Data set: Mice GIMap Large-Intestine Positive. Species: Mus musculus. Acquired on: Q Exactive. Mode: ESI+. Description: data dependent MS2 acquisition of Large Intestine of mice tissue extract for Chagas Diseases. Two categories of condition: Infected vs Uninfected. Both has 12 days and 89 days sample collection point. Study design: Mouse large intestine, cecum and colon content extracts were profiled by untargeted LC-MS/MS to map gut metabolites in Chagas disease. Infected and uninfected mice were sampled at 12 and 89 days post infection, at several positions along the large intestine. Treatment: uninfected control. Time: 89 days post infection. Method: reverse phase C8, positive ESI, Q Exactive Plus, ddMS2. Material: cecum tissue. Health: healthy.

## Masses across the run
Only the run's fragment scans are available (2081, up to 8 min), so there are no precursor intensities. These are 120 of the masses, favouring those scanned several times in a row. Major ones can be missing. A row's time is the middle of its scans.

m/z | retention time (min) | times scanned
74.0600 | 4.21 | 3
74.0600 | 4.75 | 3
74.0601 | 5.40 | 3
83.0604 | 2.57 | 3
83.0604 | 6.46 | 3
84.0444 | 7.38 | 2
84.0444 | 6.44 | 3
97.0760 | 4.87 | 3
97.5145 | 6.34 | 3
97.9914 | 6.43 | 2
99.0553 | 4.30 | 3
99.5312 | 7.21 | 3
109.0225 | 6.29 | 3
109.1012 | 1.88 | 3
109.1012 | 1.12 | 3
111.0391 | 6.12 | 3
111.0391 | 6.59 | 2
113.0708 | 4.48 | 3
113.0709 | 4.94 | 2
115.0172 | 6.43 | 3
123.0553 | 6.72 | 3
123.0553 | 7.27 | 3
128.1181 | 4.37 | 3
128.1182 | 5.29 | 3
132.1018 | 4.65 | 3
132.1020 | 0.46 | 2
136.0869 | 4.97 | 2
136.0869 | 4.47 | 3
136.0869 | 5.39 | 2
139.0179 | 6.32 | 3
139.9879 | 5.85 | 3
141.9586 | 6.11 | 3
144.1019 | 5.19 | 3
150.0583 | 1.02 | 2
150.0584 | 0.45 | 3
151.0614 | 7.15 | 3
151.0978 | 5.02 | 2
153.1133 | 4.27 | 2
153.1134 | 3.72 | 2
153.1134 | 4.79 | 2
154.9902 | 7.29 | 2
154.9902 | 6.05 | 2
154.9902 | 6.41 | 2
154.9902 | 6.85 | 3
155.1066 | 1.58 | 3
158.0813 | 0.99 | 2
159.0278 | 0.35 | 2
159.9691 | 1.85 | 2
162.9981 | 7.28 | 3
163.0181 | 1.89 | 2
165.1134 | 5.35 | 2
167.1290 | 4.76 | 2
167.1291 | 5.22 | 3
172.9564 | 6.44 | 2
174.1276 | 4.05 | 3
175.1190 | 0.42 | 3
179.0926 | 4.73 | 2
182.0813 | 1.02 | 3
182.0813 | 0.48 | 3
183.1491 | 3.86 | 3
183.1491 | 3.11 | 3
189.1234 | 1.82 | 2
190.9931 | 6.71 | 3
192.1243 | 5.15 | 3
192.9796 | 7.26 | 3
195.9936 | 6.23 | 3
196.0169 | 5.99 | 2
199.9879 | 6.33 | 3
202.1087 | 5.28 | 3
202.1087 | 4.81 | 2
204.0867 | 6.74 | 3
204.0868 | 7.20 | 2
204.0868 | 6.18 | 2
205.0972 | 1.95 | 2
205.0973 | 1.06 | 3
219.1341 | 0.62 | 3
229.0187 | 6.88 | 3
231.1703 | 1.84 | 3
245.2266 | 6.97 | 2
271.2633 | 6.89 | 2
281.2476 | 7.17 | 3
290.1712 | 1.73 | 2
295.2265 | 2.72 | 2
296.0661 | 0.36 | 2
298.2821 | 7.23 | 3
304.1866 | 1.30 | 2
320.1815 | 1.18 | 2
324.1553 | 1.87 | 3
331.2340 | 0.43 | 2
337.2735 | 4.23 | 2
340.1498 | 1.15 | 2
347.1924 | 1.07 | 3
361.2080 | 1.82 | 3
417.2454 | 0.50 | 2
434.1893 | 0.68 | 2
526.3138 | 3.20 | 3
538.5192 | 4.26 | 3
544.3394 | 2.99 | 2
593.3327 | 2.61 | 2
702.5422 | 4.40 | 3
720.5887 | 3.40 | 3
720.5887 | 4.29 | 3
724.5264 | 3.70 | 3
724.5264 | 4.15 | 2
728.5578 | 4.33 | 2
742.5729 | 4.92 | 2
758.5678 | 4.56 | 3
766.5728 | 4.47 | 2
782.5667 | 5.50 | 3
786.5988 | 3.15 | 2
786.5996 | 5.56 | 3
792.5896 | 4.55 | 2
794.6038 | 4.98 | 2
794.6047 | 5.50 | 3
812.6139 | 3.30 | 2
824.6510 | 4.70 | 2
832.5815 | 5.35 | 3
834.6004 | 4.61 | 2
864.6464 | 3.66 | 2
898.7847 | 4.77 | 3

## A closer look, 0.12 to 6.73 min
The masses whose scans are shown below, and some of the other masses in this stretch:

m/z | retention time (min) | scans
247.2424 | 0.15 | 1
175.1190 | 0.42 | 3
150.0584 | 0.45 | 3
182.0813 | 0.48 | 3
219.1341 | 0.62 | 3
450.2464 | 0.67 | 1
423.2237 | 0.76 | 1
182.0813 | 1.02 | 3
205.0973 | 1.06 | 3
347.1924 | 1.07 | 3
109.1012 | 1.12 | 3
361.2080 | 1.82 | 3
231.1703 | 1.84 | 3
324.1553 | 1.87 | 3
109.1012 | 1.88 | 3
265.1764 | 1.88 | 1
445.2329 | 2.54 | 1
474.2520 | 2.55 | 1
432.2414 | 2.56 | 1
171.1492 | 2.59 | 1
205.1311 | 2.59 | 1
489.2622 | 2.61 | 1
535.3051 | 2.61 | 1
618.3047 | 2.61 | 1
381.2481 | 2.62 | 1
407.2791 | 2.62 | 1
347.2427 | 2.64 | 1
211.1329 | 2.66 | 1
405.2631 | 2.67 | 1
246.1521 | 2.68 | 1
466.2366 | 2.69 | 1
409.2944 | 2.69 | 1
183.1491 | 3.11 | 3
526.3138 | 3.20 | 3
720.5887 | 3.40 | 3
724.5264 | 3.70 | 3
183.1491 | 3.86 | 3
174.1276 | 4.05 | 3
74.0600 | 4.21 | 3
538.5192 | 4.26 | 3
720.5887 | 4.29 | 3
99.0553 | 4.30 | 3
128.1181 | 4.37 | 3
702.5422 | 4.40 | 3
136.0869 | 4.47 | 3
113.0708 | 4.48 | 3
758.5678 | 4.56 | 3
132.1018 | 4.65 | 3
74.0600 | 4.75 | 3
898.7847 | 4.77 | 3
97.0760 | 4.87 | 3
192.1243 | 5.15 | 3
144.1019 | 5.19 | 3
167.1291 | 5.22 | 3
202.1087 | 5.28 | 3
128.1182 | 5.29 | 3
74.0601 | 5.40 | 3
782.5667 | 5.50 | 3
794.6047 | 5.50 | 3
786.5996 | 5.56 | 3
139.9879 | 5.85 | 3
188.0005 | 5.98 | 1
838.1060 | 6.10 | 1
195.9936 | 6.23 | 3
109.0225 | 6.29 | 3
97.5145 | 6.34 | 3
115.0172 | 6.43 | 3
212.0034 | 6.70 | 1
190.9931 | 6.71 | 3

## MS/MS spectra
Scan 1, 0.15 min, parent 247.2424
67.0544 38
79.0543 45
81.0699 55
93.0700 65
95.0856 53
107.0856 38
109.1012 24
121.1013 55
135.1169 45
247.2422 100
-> Tentative formulas, best first: C18H31+, score 0.87. If C18H31+: fragment formulas: 135.1169 C10H15+, 121.1013 C9H13+, 109.1012 C8H13+, 107.0856 C8H11+, 95.0856 C7H11+, 93.0700 C7H9+, 81.0699 C6H9+, 79.0543 C6H7+, 67.0544 C5H7+.

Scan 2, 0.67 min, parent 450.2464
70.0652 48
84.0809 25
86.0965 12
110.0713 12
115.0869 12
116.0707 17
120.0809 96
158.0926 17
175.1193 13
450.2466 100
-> Ion formula probably C20H32N7O5+. (p = 0.63).
Fragment ions: 450.2466 C20H32N7O5+ precursor | 175.1193 C6H15N4O2+ | 158.0926 C6H12N3O2+ | 120.0809 C8H10N+ | 116.0707 C5H10NO2+ | 115.0869 C5H11N2O+ | 110.0713 C5H8N3+ | 86.0965 C5H12N+ | 84.0809 C5H10N+ | 70.0652 C4H8N+
Ranked candidates for C20H31N7O5 [M+H]+: phenylalanylglutaminylarginine, NC(=O)CCC(NC(=O)C(N)Cc1ccccc1)C(=O)NC(CCCN=C(N)N)C(=O)O (0.05) | CC(NC(=O)C(N)Cc1ccccc1)C(=O)NCC(=O)NC(CCCNC(=N)N)C(=O)O (in silico) (0.04) | CC(N)C(=O)NC(Cc1ccccc1)C(=O)NCC(=O)NC(CCCNC(=N)N)C(=O)O (in silico) (0.03) | something else (0.88)

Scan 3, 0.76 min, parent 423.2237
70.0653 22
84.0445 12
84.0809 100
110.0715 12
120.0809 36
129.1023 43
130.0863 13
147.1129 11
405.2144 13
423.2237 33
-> [M+H]+ of C20H30N4O6; a weak lead is glutamylphenylalanyllysine, NCCCCC(NC(=O)C(Cc1ccccc1)NC(=O)C(N)CCC(=O)O)C(=O)O or something close to it. (p = 0.56).
Fragment ions: 423.2237 C20H31N4O6+ precursor | 405.2144 C20H29N4O5+ | 147.1129 C6H15N2O2+ | 130.0863 C6H12NO2+ | 129.1023 C6H13N2O+ | 120.0809 C8H10N+ | 110.0715 C5H8N3+ | 84.0809 C5H10N+ | 84.0445 C4H6NO+ | 70.0653 C4H8N+

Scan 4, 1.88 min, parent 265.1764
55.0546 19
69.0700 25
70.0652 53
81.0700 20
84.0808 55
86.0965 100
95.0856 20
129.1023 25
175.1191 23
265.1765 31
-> Low-mass fragments fit 129.1023 C6H13N2O+, 95.0856 C7H11+, 86.0965 C5H12N+, 84.0808 C5H10N+, 81.0700 C6H9+, 70.0652 C4H8N+, 69.0700 C5H9+, 55.0546 C4H7+. Often a marker: 86.0965 (leucine or isoleucine immonium), 84.0808 (lysine or pipecolate immonium), 70.0652 (proline immonium); isomers are possible.

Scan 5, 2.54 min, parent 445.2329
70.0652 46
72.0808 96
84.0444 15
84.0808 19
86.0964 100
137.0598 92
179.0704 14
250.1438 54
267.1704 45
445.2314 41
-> Tentatively JBIR-94, COc1cc(CCC(=O)NCCCCNC(=O)CCc2ccc(O)c(OC)c2)ccc1O (C24H32N2O6, [M+H]+). (p = 0.60).
Fragment ions: 445.2314 C24H33N2O6+ precursor | 267.1704 C14H23N2O3+ | 250.1438 C14H20NO3+ | 179.0704 C10H11O3+ | 137.0598 C8H9O2+ | 86.0964 C5H12N+ | 84.0808 C5H10N+ | 84.0444 C4H6NO+ | 72.0808 C4H10N+ | 70.0652 C4H8N+
Ranked candidates for C24H32N2O6 [M+H]+: JBIR-94, COc1cc(CCC(=O)NCCCCNC(=O)CCc2ccc(O)c(OC)c2)ccc1O (0.60) | COc1ccc(CCC(=O)NCCCCNC(=O)CCc2ccc(OC)c(O)c2)cc1O (in silico) (0.03) | something else (0.37)

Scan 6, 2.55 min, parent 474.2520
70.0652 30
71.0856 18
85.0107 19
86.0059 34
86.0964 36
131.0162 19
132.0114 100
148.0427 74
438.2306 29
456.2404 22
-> C23H40NO7S+; most likely C23H39NO7S as [M+H]+. No structure assigned. (p = 0.72).
Fragment ions: 456.2404 C23H38NO6S+ | 438.2306 C23H36NO5S+ | 148.0427 C5H10NO2S+ | 132.0114 C4H6NO2S+ | 131.0162 C5H7O2S+ | 86.0964 C5H12N+ | 86.0059 C3H4NS+ | 85.0107 C4H5S+ | 71.0856 C5H11+ | 70.0652 C4H8N+

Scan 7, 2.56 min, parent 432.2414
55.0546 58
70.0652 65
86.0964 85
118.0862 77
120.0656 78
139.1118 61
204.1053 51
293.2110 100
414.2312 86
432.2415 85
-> Ion formula probably C21H38NO6S+. A better scan would help confirm this. (p = 0.76).
Fragment ions: 432.2415 C21H38NO6S+ precursor | 414.2312 C21H36NO5S+ | 293.2110 C18H29O3+ | 204.1053 C9H18NO2S+ | 139.1118 C9H15O+ | 120.0656 C4H10NO3+ | 118.0862 C5H12NO2+ | 86.0964 C5H12N+ | 70.0652 C4H8N+ | 55.0546 C4H7+

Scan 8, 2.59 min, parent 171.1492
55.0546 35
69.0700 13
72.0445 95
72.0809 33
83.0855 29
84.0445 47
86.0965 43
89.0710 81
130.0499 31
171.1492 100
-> C9H19N2O+; most likely C9H18N2O as [M+H]+. No structure assigned. (p = 0.77).
Fragment ions: 171.1492 C9H19N2O+ precursor | 89.0710 C3H9N2O+ | 86.0965 C5H12N+ | 84.0445 C4H6NO+ | 83.0855 C6H11+ | 72.0809 C4H10N+ | 72.0445 C3H6NO+ | 69.0700 C5H9+ | 55.0546 C4H7+
Ranked candidates for C9H18N2O [M+H]+: 3-Cyclohexyl-1,1-dimethylurea, CN(C)C(=O)NC1CCCCC1 (0.41) | something else (0.59)

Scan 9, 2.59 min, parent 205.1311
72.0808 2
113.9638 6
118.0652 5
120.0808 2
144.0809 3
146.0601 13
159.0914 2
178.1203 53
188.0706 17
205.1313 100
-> Ion formula probably C10H18N2NaO+. (p = 0.77).
Fragment ions: 205.1313 C10H18N2NaO+ precursor | 178.1203 C9H17NNaO+ | 120.0808 C8H10N+ | 118.0652 C8H8N+ | 72.0808 C4H10N+

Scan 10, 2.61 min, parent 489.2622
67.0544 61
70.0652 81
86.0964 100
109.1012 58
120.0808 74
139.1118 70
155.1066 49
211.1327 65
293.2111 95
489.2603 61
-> Ion formula probably C23H41N2O7S+. Another ion of the same compound would help confirm this. (p = 0.61).
Fragment ions: 489.2603 C23H41N2O7S+ precursor | 293.2111 C18H29O3+ | 211.1327 C12H19O3+ | 155.1066 C9H15O2+ | 139.1118 C9H15O+ | 120.0808 C8H10N+ | 109.1012 C8H13+ | 86.0964 C5H12N+ | 70.0652 C4H8N+ | 67.0544 C5H7+

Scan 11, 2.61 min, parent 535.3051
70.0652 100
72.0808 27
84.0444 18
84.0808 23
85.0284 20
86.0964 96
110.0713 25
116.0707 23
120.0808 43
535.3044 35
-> C25H47N2O8S+; most likely C25H46N2O8S as [M+H]+. No structure assigned. A better scan would help confirm this. (p = 0.76).
Fragment ions: 535.3044 C25H47N2O8S+ precursor | 120.0808 C8H10N+ | 116.0707 C5H10NO2+ | 86.0964 C5H12N+ | 85.0284 C4H5O2+ | 84.0808 C5H10N+ | 84.0444 C4H6NO+ | 72.0808 C4H10N+ | 70.0652 C4H8N+
Ranked candidates for C25H46N2O8S [M+H]+: C[N+](C)(C)CC(CC(=O)[O-])OC(=O)CCCCCCCC=CCCCCCC(=O)NCCS(=O)(=O)O (in silico) (0.13) | something else (0.87)

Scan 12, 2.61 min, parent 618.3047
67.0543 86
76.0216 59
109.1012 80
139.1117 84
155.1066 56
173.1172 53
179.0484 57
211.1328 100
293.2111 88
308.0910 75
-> Low-mass fragments fit 173.1172 C9H17O3+, 155.1066 C9H15O2+, 139.1117 C9H15O+, 109.1012 C8H13+, 67.0543 C5H7+. Tentative formulas, best first: C28H48N3O10S+, score 0.17; C36H44NO8+, score 0.10.

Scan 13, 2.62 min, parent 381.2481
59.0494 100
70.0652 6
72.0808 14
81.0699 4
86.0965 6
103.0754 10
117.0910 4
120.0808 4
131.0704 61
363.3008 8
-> Ion formula probably C18H37O8+. (p = 0.55).
Fragment ions: 131.0704 C6H11O3+ | 103.0754 C5H11O2+ | 59.0494 C3H7O+
Ranked candidates for C18H36O8 [M+H]+: CC(O)COC(C)COC(C)COC(C)C(=O)OC(C)COC(C)CO (0.12) | CC(O)COC(C)COC(C)COC(C)COC(C)COC(C)C(=O)O (in silico) (0.08) | something else (0.80)

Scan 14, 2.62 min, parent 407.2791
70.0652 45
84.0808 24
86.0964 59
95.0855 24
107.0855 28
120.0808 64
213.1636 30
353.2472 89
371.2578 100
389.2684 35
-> Precursor loses H2O to 389.2684, 2 H2O to 371.2578, 3 H2O to 353.2472. Low-mass fragments fit 120.0808 C8H10N+, 107.0855 C8H11+, 95.0855 C7H11+, 86.0964 C5H12N+, 84.0808 C5H10N+, 70.0652 C4H8N+. Often a marker: 120.0808 (phenylalanine immonium), 86.0964 (leucine or isoleucine immonium), 84.0808 (lysine or pipecolate immonium); isomers are possible.

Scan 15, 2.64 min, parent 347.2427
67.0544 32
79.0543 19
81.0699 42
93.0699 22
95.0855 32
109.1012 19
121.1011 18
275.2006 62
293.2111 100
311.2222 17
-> C18H35O6+; most likely C18H34O6 as [M+H]+. No structure assigned. (p = 0.98).
Fragment ions: 311.2222 C18H31O4+ | 293.2111 C18H29O3+ | 275.2006 C18H27O2+ | 121.1011 C9H13+ | 109.1012 C8H13+ | 95.0855 C7H11+ | 93.0699 C7H9+ | 81.0699 C6H9+ | 79.0543 C6H7+ | 67.0544 C5H7+

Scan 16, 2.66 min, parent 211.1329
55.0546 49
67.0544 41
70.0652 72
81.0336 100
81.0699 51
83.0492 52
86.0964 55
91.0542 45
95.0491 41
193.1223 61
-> Precursor loses H2O to 193.1223. Low-mass fragments fit 95.0491 C6H7O+, 91.0542 C7H7+, 86.0964 C5H12N+, 83.0492 C5H7O+, 81.0699 C6H9+, 81.0336 C5H5O+, 67.0544 C5H7+, 55.0546 C4H7+. Often a marker: 91.0542 (benzyl or tropylium), 86.0964 (leucine or isoleucine immonium); isomers are possible.

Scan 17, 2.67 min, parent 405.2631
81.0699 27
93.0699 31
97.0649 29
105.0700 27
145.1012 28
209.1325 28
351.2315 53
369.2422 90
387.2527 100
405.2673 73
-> Precursor loses H2O to 387.2527, 2 H2O to 369.2422, 3 H2O to 351.2315. Low-mass fragments fit 145.1012 C11H13+, 105.0700 C8H9+, 97.0649 C6H9O+, 93.0699 C7H9+, 81.0699 C6H9+.

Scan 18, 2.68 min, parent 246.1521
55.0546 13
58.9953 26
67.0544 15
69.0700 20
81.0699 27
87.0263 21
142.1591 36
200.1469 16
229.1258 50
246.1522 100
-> Tentatively 2-octyl-1,3-thiazolidine-4-carboxylic acid, CCCCCCCCC1NC(C(=O)O)CS1 (C12H23NO2S, [M+H]+). (p = 0.70).
Fragment ions: 246.1522 C12H24NO2S+ precursor | 229.1258 C12H21O2S+ | 200.1469 C11H22NS+ | 142.1591 C9H20N+ | 87.0263 C4H7S+ | 81.0699 C6H9+ | 69.0700 C5H9+ | 67.0544 C5H7+ | 58.9953 C2H3S+ | 55.0546 C4H7+
Ranked candidates for C12H23NO2S [M+H]+: 2-octyl-1,3-thiazolidine-4-carboxylic acid, CCCCCCCCC1NC(C(=O)O)CS1 (0.70) | something else (0.30)

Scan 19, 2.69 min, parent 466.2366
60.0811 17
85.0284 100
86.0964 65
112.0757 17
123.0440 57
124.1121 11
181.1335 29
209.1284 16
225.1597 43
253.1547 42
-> Tentative formulas, best first: C23H36N3O5S+, score 0.51. Top candidate: [M+H]+ of C23H35N3O5S. If C23H36N3O5S+: fragment formulas: 253.1547 C13H21N2O3+, 225.1597 C12H21N2O2+, 209.1284 C11H17N2O2+, 181.1335 C10H17N2O+, 124.1121 C8H14N+, 123.0440 C7H7O2+, 112.0757 C6H10NO+, 86.0964 C5H12N+, 85.0284 C4H5O2+, 60.0811 C3H10N+.

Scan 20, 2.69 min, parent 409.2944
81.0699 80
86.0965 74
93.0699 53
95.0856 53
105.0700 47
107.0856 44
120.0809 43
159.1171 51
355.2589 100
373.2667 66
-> Low-mass fragments fit 159.1171 C12H15+, 120.0809 C8H10N+, 107.0856 C8H11+, 105.0700 C8H9+, 95.0856 C7H11+, 93.0699 C7H9+, 86.0965 C5H12N+, 81.0699 C6H9+. Often a marker: 120.0809 (phenylalanine immonium), 86.0965 (leucine or isoleucine immonium); isomers are possible.

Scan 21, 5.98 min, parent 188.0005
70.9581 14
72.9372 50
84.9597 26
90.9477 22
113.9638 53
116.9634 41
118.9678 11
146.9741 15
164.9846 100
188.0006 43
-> Likely inorganic or metal-containing ion. (p = 0.80)

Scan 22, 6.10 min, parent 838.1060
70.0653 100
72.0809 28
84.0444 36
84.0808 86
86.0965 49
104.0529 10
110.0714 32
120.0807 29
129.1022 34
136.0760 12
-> Low-mass fragments fit 136.0760 C8H10NO+, 129.1022 C6H13N2O+, 120.0807 C8H10N+, 110.0714 C5H8N3+, 86.0965 C5H12N+, 84.0808 C5H10N+, 84.0444 C4H6NO+, 72.0809 C4H10N+, 70.0653 C4H8N+. Often a marker: 120.0807 (phenylalanine immonium), 110.0714 (histidine immonium), 86.0965 (leucine or isoleucine immonium); isomers are possible.

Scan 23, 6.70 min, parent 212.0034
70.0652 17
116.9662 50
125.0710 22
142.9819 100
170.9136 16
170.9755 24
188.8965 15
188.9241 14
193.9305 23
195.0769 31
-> Unknown.

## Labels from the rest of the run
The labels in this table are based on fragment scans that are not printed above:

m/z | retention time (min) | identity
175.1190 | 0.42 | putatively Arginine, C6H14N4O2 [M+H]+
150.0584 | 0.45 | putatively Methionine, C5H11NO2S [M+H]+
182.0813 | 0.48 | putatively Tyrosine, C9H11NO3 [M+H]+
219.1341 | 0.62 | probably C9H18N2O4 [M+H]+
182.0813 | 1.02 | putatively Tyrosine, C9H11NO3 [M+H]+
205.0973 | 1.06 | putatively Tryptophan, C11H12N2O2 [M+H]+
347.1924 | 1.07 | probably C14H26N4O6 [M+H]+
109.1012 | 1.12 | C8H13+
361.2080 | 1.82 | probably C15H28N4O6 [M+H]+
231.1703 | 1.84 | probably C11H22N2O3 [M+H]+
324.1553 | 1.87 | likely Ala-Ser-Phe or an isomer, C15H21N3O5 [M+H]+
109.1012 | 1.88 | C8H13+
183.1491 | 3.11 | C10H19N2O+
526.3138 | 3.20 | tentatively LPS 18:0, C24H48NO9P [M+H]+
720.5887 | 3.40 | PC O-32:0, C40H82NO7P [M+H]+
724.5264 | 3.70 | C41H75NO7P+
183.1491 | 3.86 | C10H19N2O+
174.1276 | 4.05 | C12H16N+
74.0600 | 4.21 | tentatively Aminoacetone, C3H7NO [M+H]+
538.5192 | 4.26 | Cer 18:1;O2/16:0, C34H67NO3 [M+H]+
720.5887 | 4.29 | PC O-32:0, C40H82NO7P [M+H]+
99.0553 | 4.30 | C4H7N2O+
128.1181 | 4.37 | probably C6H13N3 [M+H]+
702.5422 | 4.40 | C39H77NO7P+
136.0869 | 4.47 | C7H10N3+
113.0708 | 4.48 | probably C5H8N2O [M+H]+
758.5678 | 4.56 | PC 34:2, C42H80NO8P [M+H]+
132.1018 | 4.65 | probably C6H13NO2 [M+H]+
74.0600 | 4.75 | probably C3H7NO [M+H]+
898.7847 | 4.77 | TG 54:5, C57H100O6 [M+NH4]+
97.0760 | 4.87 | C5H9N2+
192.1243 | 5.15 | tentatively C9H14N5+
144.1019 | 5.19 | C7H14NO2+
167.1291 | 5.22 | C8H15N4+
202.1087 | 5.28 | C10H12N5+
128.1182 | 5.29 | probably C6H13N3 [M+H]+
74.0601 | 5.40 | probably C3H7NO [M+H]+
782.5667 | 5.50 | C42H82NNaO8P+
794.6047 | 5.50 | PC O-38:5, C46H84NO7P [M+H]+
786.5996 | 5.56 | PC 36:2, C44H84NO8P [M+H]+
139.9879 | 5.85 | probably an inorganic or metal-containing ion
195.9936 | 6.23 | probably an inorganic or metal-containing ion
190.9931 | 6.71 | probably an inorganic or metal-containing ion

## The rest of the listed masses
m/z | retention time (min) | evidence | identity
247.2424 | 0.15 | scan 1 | unlabelled
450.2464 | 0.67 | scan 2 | tentatively C20H32N7O5+
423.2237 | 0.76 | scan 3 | tentatively glutamylphenylalanyllysine or an isomer, C20H30N4O6 [M+H]+
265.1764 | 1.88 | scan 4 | unlabelled
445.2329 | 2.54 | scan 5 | tentatively JBIR-94, C24H32N2O6 [M+H]+
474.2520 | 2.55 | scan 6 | probably C23H39NO7S [M+H]+
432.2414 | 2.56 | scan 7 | tentatively C21H38NO6S+
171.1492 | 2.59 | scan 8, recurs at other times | probably C9H18N2O [M+H]+ (perhaps background, or a peak's tail)
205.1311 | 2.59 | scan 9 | tentatively C10H18N2NaO+
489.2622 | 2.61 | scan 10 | tentatively C23H41N2O7S+
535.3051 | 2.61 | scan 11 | probably C25H46N2O8S [M+H]+
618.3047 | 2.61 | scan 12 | unlabelled
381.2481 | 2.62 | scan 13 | tentatively C18H37O8+
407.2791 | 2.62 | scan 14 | unlabelled
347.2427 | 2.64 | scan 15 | probably C18H34O6 [M+H]+
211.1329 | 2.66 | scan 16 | unlabelled
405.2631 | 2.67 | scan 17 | unlabelled
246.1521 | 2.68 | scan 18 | tentatively 2-octyl-1,3-thiazolidine-4-carboxylic acid, C12H23NO2S [M+H]+
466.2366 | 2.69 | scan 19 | unlabelled
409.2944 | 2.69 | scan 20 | unlabelled
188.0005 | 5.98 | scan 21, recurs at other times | probably an inorganic or metal-containing ion (perhaps background, or a peak's tail)
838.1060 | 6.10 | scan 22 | unlabelled
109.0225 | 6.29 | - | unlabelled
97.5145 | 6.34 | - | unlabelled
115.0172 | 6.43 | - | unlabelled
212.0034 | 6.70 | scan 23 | unlabelled